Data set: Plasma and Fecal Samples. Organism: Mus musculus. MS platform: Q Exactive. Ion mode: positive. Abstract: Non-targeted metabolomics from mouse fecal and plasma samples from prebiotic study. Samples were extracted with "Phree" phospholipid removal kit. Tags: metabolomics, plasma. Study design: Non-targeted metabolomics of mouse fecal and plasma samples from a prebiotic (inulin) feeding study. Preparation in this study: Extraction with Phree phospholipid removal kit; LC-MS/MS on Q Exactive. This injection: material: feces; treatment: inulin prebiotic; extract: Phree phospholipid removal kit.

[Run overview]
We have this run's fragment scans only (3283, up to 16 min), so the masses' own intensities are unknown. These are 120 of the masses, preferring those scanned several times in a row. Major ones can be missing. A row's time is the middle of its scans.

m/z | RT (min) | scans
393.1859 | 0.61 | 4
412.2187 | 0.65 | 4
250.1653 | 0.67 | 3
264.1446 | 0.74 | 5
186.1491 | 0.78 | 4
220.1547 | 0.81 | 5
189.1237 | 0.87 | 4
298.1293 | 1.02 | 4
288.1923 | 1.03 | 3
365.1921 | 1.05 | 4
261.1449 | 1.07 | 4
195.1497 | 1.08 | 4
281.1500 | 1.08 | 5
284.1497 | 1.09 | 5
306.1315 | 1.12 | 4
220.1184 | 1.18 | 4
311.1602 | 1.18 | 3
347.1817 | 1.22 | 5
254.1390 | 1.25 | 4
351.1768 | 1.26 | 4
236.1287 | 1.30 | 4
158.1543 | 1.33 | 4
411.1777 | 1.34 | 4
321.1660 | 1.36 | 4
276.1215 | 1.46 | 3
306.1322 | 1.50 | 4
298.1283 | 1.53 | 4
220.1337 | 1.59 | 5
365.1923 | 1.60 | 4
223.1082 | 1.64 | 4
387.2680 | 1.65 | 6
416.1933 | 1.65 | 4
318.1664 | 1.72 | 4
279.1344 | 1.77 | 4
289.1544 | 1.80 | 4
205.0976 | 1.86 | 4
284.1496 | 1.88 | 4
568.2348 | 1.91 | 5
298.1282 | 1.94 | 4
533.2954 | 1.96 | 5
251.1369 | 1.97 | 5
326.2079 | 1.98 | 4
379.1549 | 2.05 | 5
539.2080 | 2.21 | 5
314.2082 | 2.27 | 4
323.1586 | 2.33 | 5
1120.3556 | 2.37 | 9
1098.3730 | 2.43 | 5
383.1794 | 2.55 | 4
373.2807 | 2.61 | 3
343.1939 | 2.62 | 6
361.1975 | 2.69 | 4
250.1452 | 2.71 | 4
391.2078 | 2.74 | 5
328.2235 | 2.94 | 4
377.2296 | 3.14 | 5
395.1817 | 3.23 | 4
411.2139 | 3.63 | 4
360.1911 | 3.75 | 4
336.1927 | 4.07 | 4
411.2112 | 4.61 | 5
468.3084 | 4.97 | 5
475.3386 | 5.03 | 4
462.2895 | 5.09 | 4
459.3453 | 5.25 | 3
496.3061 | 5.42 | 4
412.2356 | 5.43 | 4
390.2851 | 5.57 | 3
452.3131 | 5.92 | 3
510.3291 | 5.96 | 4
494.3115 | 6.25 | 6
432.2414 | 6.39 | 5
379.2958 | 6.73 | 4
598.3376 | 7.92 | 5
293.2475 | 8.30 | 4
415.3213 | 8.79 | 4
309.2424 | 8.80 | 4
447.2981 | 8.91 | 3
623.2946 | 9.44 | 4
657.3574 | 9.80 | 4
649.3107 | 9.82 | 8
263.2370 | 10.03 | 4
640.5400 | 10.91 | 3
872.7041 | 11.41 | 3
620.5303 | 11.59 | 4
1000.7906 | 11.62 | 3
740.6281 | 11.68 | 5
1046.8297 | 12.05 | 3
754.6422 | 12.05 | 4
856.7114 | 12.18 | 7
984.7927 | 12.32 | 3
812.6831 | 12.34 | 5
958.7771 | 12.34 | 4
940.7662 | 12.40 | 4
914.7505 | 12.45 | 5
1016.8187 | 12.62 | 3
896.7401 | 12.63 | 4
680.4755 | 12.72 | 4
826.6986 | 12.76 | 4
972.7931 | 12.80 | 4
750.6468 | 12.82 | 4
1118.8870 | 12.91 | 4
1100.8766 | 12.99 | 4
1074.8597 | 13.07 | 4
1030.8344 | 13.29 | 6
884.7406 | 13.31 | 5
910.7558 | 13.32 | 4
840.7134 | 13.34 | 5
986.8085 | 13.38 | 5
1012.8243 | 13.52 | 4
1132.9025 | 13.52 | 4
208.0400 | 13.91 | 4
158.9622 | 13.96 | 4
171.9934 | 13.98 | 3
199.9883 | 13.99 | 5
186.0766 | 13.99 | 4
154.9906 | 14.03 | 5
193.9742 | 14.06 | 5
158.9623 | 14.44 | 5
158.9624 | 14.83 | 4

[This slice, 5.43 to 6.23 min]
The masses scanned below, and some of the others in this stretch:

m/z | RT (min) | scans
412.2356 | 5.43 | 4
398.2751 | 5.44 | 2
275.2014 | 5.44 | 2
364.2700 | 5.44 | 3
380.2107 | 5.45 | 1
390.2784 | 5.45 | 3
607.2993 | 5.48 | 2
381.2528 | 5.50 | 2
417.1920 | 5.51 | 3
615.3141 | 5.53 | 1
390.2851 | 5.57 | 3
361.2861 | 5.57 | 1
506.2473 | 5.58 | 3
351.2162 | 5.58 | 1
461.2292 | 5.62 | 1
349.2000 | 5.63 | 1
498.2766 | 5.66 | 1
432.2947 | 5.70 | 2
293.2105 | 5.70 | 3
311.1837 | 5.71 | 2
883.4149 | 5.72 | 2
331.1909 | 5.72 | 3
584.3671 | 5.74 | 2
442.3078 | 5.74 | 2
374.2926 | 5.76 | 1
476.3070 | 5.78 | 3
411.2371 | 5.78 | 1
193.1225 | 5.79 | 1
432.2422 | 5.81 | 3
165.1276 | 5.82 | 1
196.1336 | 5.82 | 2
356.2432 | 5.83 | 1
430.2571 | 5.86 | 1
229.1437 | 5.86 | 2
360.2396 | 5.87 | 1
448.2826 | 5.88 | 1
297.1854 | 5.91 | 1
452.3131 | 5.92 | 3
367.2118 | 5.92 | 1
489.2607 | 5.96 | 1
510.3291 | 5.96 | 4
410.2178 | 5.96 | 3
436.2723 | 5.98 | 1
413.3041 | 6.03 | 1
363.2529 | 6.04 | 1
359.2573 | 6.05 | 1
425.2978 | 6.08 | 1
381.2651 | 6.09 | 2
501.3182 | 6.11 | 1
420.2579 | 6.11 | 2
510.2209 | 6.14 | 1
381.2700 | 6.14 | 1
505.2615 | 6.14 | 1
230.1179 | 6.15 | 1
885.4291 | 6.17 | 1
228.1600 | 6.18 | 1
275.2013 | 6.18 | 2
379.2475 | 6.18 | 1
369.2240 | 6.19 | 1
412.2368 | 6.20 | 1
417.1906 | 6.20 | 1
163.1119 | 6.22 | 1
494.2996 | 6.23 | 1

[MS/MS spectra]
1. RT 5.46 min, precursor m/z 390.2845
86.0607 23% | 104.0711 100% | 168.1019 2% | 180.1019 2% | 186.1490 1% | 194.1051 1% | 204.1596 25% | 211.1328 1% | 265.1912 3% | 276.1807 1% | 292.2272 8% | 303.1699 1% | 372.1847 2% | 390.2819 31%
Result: Tentative composition C20H40NO6+. This scan alone may not settle the call. Estimated probability 0.59.
Peaks: 86.0607: C4H8NO+ | 104.0711: C4H10NO2+ | 204.1596: C10H22NO3+ | 292.2272: C18H30NO2+ | 390.2819: C20H40NO6+ (precursor)

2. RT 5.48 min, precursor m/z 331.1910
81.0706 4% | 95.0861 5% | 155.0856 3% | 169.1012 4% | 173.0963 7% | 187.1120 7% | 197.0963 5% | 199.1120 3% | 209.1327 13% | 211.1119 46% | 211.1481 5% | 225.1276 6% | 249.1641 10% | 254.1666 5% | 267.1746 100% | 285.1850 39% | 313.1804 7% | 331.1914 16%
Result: Tentatively 15-Hydroxy-7-oxodehydroabietic acid, CC(C)(O)c1ccc2c(c1)C(=O)CC1C(C)(C(=O)O)CCCC21C or a related isomer (C20H26O4, [M+H]+). Estimated probability 0.67. Class: Prenol lipids.
Possible structures for C20H26O4 [M+H]+ (probability): 24% 15-Hydroxy-7-oxodehydroabietic acid, CC(C)(O)c1ccc2c(c1)C(=O)CC1C(C)(C(=O)O)CCCC21C | 12% C=C(CO)c1ccc2c(c1)C(O)CC1C(C)(C(=O)O)CCCC21C | 64% not listed
Peaks: 81.0706: C6H9+ | 95.0861: C7H11+ | 173.0963: C12H13O+ | 187.1120: C13H15O+ | 197.0963: C14H13O+ | 209.1327: C16H17+ | 211.1119: C15H15O+ | 211.1481: C16H19+ | 225.1276: C16H17O+ | 249.1641: C19H21+ | 267.1746: C19H23O+ (CH2O2 + H2O lost) | 285.1850: C19H25O2+ (CH2O2 lost) | 313.1804: C20H25O3+ (H2O lost) | 331.1914: C20H27O4+ (precursor)

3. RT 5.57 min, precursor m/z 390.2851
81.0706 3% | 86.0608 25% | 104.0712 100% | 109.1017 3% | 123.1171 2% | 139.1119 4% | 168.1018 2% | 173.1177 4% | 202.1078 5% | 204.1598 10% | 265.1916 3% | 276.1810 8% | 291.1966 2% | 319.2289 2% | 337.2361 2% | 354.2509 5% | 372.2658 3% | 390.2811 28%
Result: Tentative composition C20H40NO6+. This scan alone may not settle the call. Estimated probability 0.71.
Peaks: 86.0608: C4H8NO+ | 104.0712: C4H10NO2+ | 139.1119: C9H15O+ | 173.1177: C9H17O3+ | 202.1078: C9H16NO4+ | 204.1598: C10H22NO3+ | 276.1810: C13H26NO5+

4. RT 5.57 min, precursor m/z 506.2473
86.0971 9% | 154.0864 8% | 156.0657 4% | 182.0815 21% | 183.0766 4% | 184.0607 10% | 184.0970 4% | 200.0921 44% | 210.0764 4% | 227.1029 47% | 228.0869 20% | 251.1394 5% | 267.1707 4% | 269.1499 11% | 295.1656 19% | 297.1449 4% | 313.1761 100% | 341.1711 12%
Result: By mass alone: 154.0864 C8H12NO2+, 86.0971 C5H12N+. No confident formula. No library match.

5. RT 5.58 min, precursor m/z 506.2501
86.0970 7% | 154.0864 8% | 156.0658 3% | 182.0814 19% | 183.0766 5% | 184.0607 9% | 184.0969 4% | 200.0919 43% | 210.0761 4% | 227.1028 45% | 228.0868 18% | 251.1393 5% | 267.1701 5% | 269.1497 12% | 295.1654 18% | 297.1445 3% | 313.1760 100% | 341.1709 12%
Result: Ion C25H36N3O8+, likely [M+H]+ of C25H35N3O8; structure open. This ion alone may not settle the call. Estimated probability 0.79.
Peaks: 86.0970: C5H12N+ | 154.0864: C8H12NO2+ | 182.0814: C9H12NO3+ | 183.0766: C8H11N2O3+ | 184.0607: C8H10NO4+ | 184.0969: C9H14NO3+ | 200.0919: C9H14NO4+ | 210.0761: C10H12NO4+ | 227.1028: C10H15N2O4+ | 228.0868: C10H14NO5+ | 251.1393: C13H19N2O3+ | 267.1701: C14H23N2O3+ | 269.1497: C13H21N2O4+ | 295.1654: C15H23N2O4+ | 313.1760: C15H25N2O5+ | 341.1709: C16H25N2O6+

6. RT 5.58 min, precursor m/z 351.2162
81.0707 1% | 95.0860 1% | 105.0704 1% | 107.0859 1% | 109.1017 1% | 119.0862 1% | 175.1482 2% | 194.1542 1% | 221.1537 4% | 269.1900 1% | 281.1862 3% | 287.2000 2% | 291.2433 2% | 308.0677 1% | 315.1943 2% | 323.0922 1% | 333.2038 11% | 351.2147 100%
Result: Mass differences fit CH2O2 + H2O to 287.2000. By mass alone: 119.0862 C9H11+, 109.1017 C8H13+, 107.0859 C8H11+, 105.0704 C8H9+, 95.0860 C7H11+, 81.0707 C6H9+. No confident formula. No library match.

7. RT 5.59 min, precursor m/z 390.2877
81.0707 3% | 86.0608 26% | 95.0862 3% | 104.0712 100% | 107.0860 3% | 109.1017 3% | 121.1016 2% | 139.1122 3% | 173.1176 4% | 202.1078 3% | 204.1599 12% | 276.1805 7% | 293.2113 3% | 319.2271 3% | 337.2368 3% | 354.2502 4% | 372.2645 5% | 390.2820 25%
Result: By mass alone: 104.0712 C4H10NO2+, 86.0608 C4H8NO+. No confident formula. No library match.

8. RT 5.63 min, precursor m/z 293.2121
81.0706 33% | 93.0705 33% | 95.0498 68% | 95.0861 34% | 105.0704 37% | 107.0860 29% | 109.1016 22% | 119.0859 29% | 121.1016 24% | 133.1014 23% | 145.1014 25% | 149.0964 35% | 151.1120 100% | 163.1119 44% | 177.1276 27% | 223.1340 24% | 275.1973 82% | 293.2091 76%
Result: By mass alone: 163.1119 C11H15O+, 151.1120 C10H15O+, 149.0964 C10H13O+, 145.1014 C11H13+, 133.1014 C10H13+, 121.1016 C9H13+, 119.0859 C9H11+, 109.1016 C8H13+, 107.0860 C8H11+, 105.0704 C8H9+, 95.0861 C7H11+, 95.0498 C6H7O+, 93.0705 C7H9+, 81.0706 C6H9+. No confident formula. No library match.

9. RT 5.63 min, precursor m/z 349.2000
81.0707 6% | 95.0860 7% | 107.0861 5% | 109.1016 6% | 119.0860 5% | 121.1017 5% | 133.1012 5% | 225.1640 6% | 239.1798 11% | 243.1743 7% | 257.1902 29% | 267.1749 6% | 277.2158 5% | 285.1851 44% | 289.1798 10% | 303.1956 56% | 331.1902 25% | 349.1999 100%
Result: Ion C20H29O5+, likely [M+H]+ of C20H28O5; structure open. Estimated probability 0.95.
Possible structures for C20H28O5 [M+H]+ (probability): 9% Gibberellin A53, C=C1CC23CC1(O)CCC2C1(C)CCCC(C)(C(=O)O)C1C3C(=O)O | 7% C=C1CC23CC1CCC2C1(CO)CCCC(C)(C(=O)O)C1C3C(=O)O | 3% C=C1CC2(C=O)CC1CCC2C1(C)CCCC(C)(C(=O)O)C1C(=O)O | 81% not listed
Peaks: 81.0707: C6H9+ | 95.0860: C7H11+ | 107.0861: C8H11+ | 109.1016: C8H13+ | 119.0860: C9H11+ | 121.1017: C9H13+ | 133.1012: C10H13+ | 225.1640: C17H21+ | 239.1798: C18H23+ | 243.1743: C17H23O+ | 257.1902: C18H25O+ (C2H4O4 lost) | 267.1749: C19H23O+ | 277.2158: C18H29O2+ (C2O3 lost) | 285.1851: C19H25O2+ (CH2O2 + H2O lost) | 289.1798: C18H25O3+ (C2H4O2 lost) | 303.1956: C19H27O3+ (CH2O2 lost) | 331.1902: C20H27O4+ (H2O lost) | 349.1999: C20H29O5+ (precursor)

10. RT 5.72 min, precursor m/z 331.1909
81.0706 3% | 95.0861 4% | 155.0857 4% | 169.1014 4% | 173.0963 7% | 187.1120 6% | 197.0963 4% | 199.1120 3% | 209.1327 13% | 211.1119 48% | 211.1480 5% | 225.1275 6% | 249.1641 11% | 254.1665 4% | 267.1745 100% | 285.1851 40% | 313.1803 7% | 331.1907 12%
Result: Tentatively 15-Hydroxy-7-oxodehydroabietic acid, CC(C)(O)c1ccc2c(c1)C(=O)CC1C(C)(C(=O)O)CCCC21C or a related isomer (C20H26O4, [M+H]+). Estimated probability 0.67. Class: Prenol lipids.
Possible structures for C20H26O4 [M+H]+ (probability): 25% 15-Hydroxy-7-oxodehydroabietic acid, CC(C)(O)c1ccc2c(c1)C(=O)CC1C(C)(C(=O)O)CCCC21C | 12% C=C(CO)c1ccc2c(c1)C(O)CC1C(C)(C(=O)O)CCCC21C | 63% not listed
Peaks: 95.0861: C7H11+ | 173.0963: C12H13O+ | 187.1120: C13H15O+ | 197.0963: C14H13O+ | 209.1327: C16H17+ | 211.1119: C15H15O+ | 211.1480: C16H19+ | 225.1275: C16H17O+ | 249.1641: C19H21+ | 267.1745: C19H23O+ (CH2O2 + H2O lost) | 285.1851: C19H25O2+ (CH2O2 lost) | 313.1803: C20H25O3+ (H2O lost) | 331.1907: C20H27O4+ (precursor)

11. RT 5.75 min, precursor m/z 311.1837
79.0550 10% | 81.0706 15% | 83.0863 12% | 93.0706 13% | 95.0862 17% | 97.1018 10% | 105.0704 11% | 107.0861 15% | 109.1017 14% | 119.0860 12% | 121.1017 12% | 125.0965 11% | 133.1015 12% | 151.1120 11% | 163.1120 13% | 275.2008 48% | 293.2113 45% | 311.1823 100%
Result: Tentative composition C20H24NO2+. The selected precursor is its M+1 isotope peak. Estimated probability 0.61.

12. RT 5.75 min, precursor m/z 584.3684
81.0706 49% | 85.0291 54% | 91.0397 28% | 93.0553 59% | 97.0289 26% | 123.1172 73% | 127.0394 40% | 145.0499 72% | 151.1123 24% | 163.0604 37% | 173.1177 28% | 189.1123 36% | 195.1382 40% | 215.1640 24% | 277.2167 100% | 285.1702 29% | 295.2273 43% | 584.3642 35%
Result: By mass alone: 173.1177 C9H17O3+, 151.1123 C10H15O+, 127.0394 C6H7O3+, 123.1172 C9H15+, 97.0289 C5H5O2+, 93.0553 C3H9O3+, 91.0397 C3H7O3+, 85.0291 C4H5O2+, 81.0706 C6H9+. No confident formula. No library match.

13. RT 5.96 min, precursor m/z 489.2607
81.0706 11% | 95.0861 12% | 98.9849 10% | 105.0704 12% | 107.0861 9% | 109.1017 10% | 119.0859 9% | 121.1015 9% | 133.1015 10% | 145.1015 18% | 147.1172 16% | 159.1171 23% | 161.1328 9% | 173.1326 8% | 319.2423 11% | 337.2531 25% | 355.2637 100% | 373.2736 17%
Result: Tentative composition C24H42O8P+.

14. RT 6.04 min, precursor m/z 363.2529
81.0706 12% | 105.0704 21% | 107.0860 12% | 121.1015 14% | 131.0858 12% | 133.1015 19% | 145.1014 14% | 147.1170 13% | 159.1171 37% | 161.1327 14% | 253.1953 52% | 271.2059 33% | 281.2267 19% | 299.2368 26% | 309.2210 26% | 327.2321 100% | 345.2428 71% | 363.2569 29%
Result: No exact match. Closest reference: cholic acid, CC(CCC(=O)O)C1CCC2C3C(O)CC4CC(O)CCC4(C)C3CC(O)C12C ([M+H-H2O]+ 391.2843), shifted by -28.0313 (-C2H4). Ion formula C22H35O4+. The formula is firmer than the structure.
Peaks: 81.0706: C6H9+ | 105.0704: C8H9+ | 107.0860: C8H11+ | 121.1015: C9H13+ | 131.0858: C10H11+ | 133.1015: C10H13+ | 145.1014: C11H13+ | 147.1170: C11H15+ | 159.1171: C12H15+ | 161.1327: C12H17+ | 281.2267: C21H29+ | 309.2210: C22H29O+ (3 H2O lost) | 327.2321: C22H31O2+ (2 H2O lost) | 345.2428: C22H33O3+ (H2O lost) | 363.2569: C22H35O4+ (precursor)

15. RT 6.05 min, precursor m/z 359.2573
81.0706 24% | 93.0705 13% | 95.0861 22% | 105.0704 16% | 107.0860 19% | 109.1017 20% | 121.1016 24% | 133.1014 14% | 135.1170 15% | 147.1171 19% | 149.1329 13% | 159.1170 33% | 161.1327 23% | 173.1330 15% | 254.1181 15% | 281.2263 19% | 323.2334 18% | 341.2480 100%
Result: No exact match. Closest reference: Muricholic acid, CC(CCC(=O)O)C1CCC2C3C(O)C(O)C4CC(O)CCC4(C)C3CCC12C ([M+H-2H2O]+ 373.2737), shifted by -14.0157 (-CH2). That gives C23H35O3+. The scaffold is a hypothesis.
Peaks: 81.0706: C6H9+ | 93.0705: C7H9+ | 95.0861: C7H11+ | 105.0704: C8H9+ | 107.0860: C8H11+ | 109.1017: C8H13+ | 121.1016: C9H13+ | 133.1014: C10H13+ | 135.1170: C10H15+ | 147.1171: C11H15+ | 149.1329: C11H17+ | 159.1170: C12H15+ | 161.1327: C12H17+ | 173.1330: C13H17+ | 341.2480: C23H33O2+ (H2O lost)

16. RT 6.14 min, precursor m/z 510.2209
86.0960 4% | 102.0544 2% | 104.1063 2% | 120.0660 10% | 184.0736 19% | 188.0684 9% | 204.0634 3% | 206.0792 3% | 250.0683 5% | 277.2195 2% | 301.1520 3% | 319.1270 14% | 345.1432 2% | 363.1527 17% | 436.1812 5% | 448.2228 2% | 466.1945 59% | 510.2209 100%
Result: By mass alone: 120.0660 C4H10NO3+, 86.0960 C5H12N+. No confident formula. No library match.

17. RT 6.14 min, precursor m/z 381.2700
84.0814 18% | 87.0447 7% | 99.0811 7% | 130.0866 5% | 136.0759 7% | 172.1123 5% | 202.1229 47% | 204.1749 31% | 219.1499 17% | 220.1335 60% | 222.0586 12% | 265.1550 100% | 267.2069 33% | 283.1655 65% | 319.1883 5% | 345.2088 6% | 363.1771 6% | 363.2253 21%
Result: By mass alone: 172.1123 C12H14N+, 136.0759 C8H10NO+, 130.0866 C6H12NO2+, 99.0811 C6H11O+, 87.0447 C4H7O2+, 84.0814 C5H10N+. No confident formula. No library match.

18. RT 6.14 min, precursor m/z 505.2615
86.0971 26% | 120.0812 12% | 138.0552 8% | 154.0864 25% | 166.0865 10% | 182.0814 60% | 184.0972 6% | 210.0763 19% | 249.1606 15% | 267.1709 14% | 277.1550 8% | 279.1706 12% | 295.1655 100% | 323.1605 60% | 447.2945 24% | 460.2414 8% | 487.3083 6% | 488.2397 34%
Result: By mass alone: 154.0864 C8H12NO2+, 138.0552 C7H8NO2+, 120.0812 C8H10N+, 86.0971 C5H12N+. No confident formula. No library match.

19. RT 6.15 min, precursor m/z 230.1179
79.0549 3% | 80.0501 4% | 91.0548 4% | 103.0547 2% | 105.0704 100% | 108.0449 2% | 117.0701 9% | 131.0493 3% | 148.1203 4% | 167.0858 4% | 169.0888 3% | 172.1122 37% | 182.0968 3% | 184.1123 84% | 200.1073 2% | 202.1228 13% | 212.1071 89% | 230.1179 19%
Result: Ion C14H16NO2+, likely [M+H]+ of C14H15NO2; structure open. Estimated probability 0.99.
Peaks: 105.0704: C8H9+ | 117.0701: C9H9+ | 172.1122: C12H14N+ (C2H2O2 lost) | 184.1123: C13H14N+ (CH2O2 lost) | 202.1228: C13H16NO+ (CO lost) | 212.1071: C14H14NO+ (H2O lost) | 230.1179: C14H16NO2+ (precursor)

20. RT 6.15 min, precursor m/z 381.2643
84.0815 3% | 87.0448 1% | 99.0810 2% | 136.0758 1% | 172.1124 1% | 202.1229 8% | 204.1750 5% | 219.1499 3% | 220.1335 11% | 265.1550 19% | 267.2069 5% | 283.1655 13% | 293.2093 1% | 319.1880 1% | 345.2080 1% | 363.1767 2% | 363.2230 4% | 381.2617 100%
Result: By mass alone: 172.1124 C12H14N+, 136.0758 C8H10NO+, 99.0810 C6H11O+, 87.0448 C4H7O2+, 84.0815 C5H10N+. No confident formula. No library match.

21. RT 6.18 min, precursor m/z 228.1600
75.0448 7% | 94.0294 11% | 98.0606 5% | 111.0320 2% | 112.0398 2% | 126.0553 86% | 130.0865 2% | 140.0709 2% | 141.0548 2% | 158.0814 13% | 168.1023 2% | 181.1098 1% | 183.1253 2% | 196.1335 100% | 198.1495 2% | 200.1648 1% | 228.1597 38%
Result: Composition C12H22NO3+; not identified further. Estimated probability 0.99.
Peaks: 75.0448: C3H7O2+ | 94.0294: C5H4NO+ | 98.0606: C5H8NO+ | 126.0553: C6H8NO2+ | 158.0814: C7H12NO3+ (C5H10 lost) | 196.1335: C11H18NO2+ (CH4O lost) | 228.1597: C12H22NO3+ (precursor)

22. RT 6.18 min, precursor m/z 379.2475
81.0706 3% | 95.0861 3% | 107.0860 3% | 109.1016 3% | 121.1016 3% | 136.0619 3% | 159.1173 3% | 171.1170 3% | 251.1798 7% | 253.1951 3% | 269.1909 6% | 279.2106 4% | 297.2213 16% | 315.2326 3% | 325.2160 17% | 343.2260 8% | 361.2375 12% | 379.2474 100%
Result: Ion C22H35O5+, likely [M+H]+ of C22H34O5; structure open. Estimated probability 0.87. Class: Steroids and steroid derivatives.
Possible structures for C22H34O5 [M+H]+ (probability): 4% CC(C(=O)O)C1CCC2C3C(O)CC4CC(O)CCC4(C)C3CC(=O)C12C | 4% CC(C(=O)O)C1CCC2C3C(=O)CC4CC(O)CCC4(C)C3C(O)CC12C | 3% CC(O)C1CCC2C3=C(C(O)CC21C)C1(C)CCC(O)C(C(=O)O)C1CC3 | 89% not listed
Peaks: 81.0706: C6H9+ | 95.0861: C7H11+ | 107.0860: C8H11+ | 109.1016: C8H13+ | 121.1016: C9H13+ | 159.1173: C12H15+ | 171.1170: C13H15+ | 251.1798: C19H23+ | 253.1951: C19H25+ | 269.1909: C19H25O+ | 279.2106: C21H27+ | 297.2213: C21H29O+ | 315.2326: C21H31O2+ (CH2O2 + H2O lost) | 325.2160: C22H29O2+ (3 H2O lost) | 361.2375: C22H33O4+ (H2O lost) | 379.2474: C22H35O5+ (precursor)

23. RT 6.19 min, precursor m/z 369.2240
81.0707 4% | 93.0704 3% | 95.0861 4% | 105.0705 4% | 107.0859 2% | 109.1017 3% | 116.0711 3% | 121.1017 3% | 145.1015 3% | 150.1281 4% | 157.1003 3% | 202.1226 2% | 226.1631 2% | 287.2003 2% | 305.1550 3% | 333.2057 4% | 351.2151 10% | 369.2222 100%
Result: Mass differences fit H2O to 351.2151. By mass alone: 150.1281 C10H16N+, 145.1015 C11H13+, 121.1017 C9H13+, 116.0711 C5H10NO2+, 109.1017 C8H13+, 107.0859 C8H11+, 105.0705 C8H9+, 95.0861 C7H11+, 93.0704 C7H9+, 81.0707 C6H9+. No confident formula. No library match.

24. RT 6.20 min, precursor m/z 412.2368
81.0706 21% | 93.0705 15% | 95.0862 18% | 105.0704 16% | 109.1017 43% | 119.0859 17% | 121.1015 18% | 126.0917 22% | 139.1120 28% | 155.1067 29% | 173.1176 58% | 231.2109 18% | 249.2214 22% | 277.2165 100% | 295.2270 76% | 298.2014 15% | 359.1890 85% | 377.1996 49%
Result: Composition C18H38NO7S+; not identified further. Estimated probability 0.92.
Peaks: 81.0706: C6H9+ | 93.0705: C7H9+ | 95.0862: C7H11+ | 105.0704: C8H9+ | 109.1017: C8H13+ | 119.0859: C9H11+ | 121.1015: C9H13+ | 139.1120: C9H15O+ | 155.1067: C9H15O2+ | 173.1176: C9H17O3+ | 231.2109: C17H27+ | 249.2214: C17H29O+ | 298.2014: C16H28NO4+ | 359.1890: C18H31O5S+ (2 H2O + NH3 lost) | 377.1996: C18H33O6S+ (H2O + NH3 lost)

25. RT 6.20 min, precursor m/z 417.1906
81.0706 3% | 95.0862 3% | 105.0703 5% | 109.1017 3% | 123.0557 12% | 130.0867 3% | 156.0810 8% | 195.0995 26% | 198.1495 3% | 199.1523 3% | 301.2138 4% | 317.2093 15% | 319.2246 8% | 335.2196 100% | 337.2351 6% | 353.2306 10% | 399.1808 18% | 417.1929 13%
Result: Ion C18H34NaO7S+, likely [M+Na]+ of C18H34O7S; structure open. This ion alone may not settle the call. Estimated probability 0.72.
Peaks: 105.0703: C8H9+ | 195.0995: C9H16NaO3+ | 319.2246: C18H32NaO3+ (H2O4S lost) | 335.2196: C18H32NaO4+ (H2O3S lost) | 337.2351: C18H34NaO4+ (SO3 lost) | 353.2306: C18H34NaO5+ (O2S lost) | 399.1808: C18H32NaO6S+ (H2O lost) | 417.1929: C18H34NaO7S+ (precursor)

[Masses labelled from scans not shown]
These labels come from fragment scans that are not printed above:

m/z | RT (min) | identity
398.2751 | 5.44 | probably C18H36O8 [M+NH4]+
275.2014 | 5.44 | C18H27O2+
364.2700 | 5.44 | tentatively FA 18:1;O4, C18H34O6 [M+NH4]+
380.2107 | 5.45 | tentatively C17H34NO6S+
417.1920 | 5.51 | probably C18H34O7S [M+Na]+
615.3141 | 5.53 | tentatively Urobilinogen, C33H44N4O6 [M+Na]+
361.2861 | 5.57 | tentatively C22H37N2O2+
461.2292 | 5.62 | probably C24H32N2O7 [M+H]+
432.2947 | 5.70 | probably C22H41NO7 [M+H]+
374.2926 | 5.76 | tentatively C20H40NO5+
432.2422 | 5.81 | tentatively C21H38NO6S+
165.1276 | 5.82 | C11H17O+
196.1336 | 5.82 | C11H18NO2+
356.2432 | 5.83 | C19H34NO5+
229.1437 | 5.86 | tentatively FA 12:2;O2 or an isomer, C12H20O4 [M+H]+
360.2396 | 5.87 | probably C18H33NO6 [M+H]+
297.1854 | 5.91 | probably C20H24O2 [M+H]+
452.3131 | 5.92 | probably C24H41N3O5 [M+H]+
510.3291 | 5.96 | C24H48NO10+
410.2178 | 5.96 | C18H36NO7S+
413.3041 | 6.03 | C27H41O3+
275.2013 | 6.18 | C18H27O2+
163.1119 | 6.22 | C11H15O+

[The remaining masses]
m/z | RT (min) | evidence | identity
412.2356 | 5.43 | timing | probably [M+NH4]+ of the molecule that gives 417.1920 (C18H34O7S)
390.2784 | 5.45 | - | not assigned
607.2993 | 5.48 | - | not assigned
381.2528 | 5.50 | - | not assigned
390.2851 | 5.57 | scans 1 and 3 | tentatively C20H40NO6+
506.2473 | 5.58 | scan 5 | probably C25H35N3O8 [M+H]+
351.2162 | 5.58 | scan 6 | not assigned
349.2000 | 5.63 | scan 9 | probably C20H28O5 [M+H]+
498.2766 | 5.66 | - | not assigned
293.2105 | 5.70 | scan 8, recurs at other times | not assigned (perhaps background, or a peak's tail)
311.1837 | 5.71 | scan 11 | perhaps an isotope peak of C20H24NO2+
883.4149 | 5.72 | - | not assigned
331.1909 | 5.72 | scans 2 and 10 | tentatively 15-Hydroxy-7-oxodehydroabietic acid or an isomer, C20H26O4 [M+H]+
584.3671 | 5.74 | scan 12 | not assigned
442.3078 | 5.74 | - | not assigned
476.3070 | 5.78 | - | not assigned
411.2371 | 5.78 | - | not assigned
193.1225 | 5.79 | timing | probably [M+H-2H2O]+ of the molecule that gives 229.1437 (tentatively FA 12:2;O2 or an isomer)
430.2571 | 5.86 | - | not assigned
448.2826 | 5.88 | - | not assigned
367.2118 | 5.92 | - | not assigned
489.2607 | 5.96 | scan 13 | tentatively C24H42O8P+
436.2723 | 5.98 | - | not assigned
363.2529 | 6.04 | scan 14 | C22H35O4+
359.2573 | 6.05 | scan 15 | C23H35O3+
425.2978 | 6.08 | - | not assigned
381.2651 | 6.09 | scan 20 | not assigned
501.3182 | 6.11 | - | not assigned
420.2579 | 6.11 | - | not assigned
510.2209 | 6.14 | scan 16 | not assigned
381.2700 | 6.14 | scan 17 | not assigned
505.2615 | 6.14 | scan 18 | not assigned
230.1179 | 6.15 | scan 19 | probably C14H15NO2 [M+H]+
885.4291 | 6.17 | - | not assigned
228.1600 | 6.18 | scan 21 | C12H22NO3+
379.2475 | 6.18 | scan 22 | probably C22H34O5 [M+H]+
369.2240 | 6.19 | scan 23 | not assigned
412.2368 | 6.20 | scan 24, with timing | probably [M+NH4]+ of the molecule that gives 417.1906 (C18H34O7S)
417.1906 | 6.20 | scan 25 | probably C18H34O7S [M+Na]+
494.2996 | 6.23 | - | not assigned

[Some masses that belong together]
- At 5.51 min, 2 masses probably come from one molecule, C18H34O7S: 417.1920 [M+Na]+ and 412.2356 [M+NH4]+.
- At 5.86 min, 2 masses probably come from one molecule, tentatively FA 12:2;O2 or an isomer (C12H20O4): 229.1437 [M+H]+ and 193.1225 [M+H-2H2O]+.
- At 6.20 min, 2 masses probably come from one molecule, C18H34O7S: 417.1906 [M+Na]+ and 412.2368 [M+NH4]+.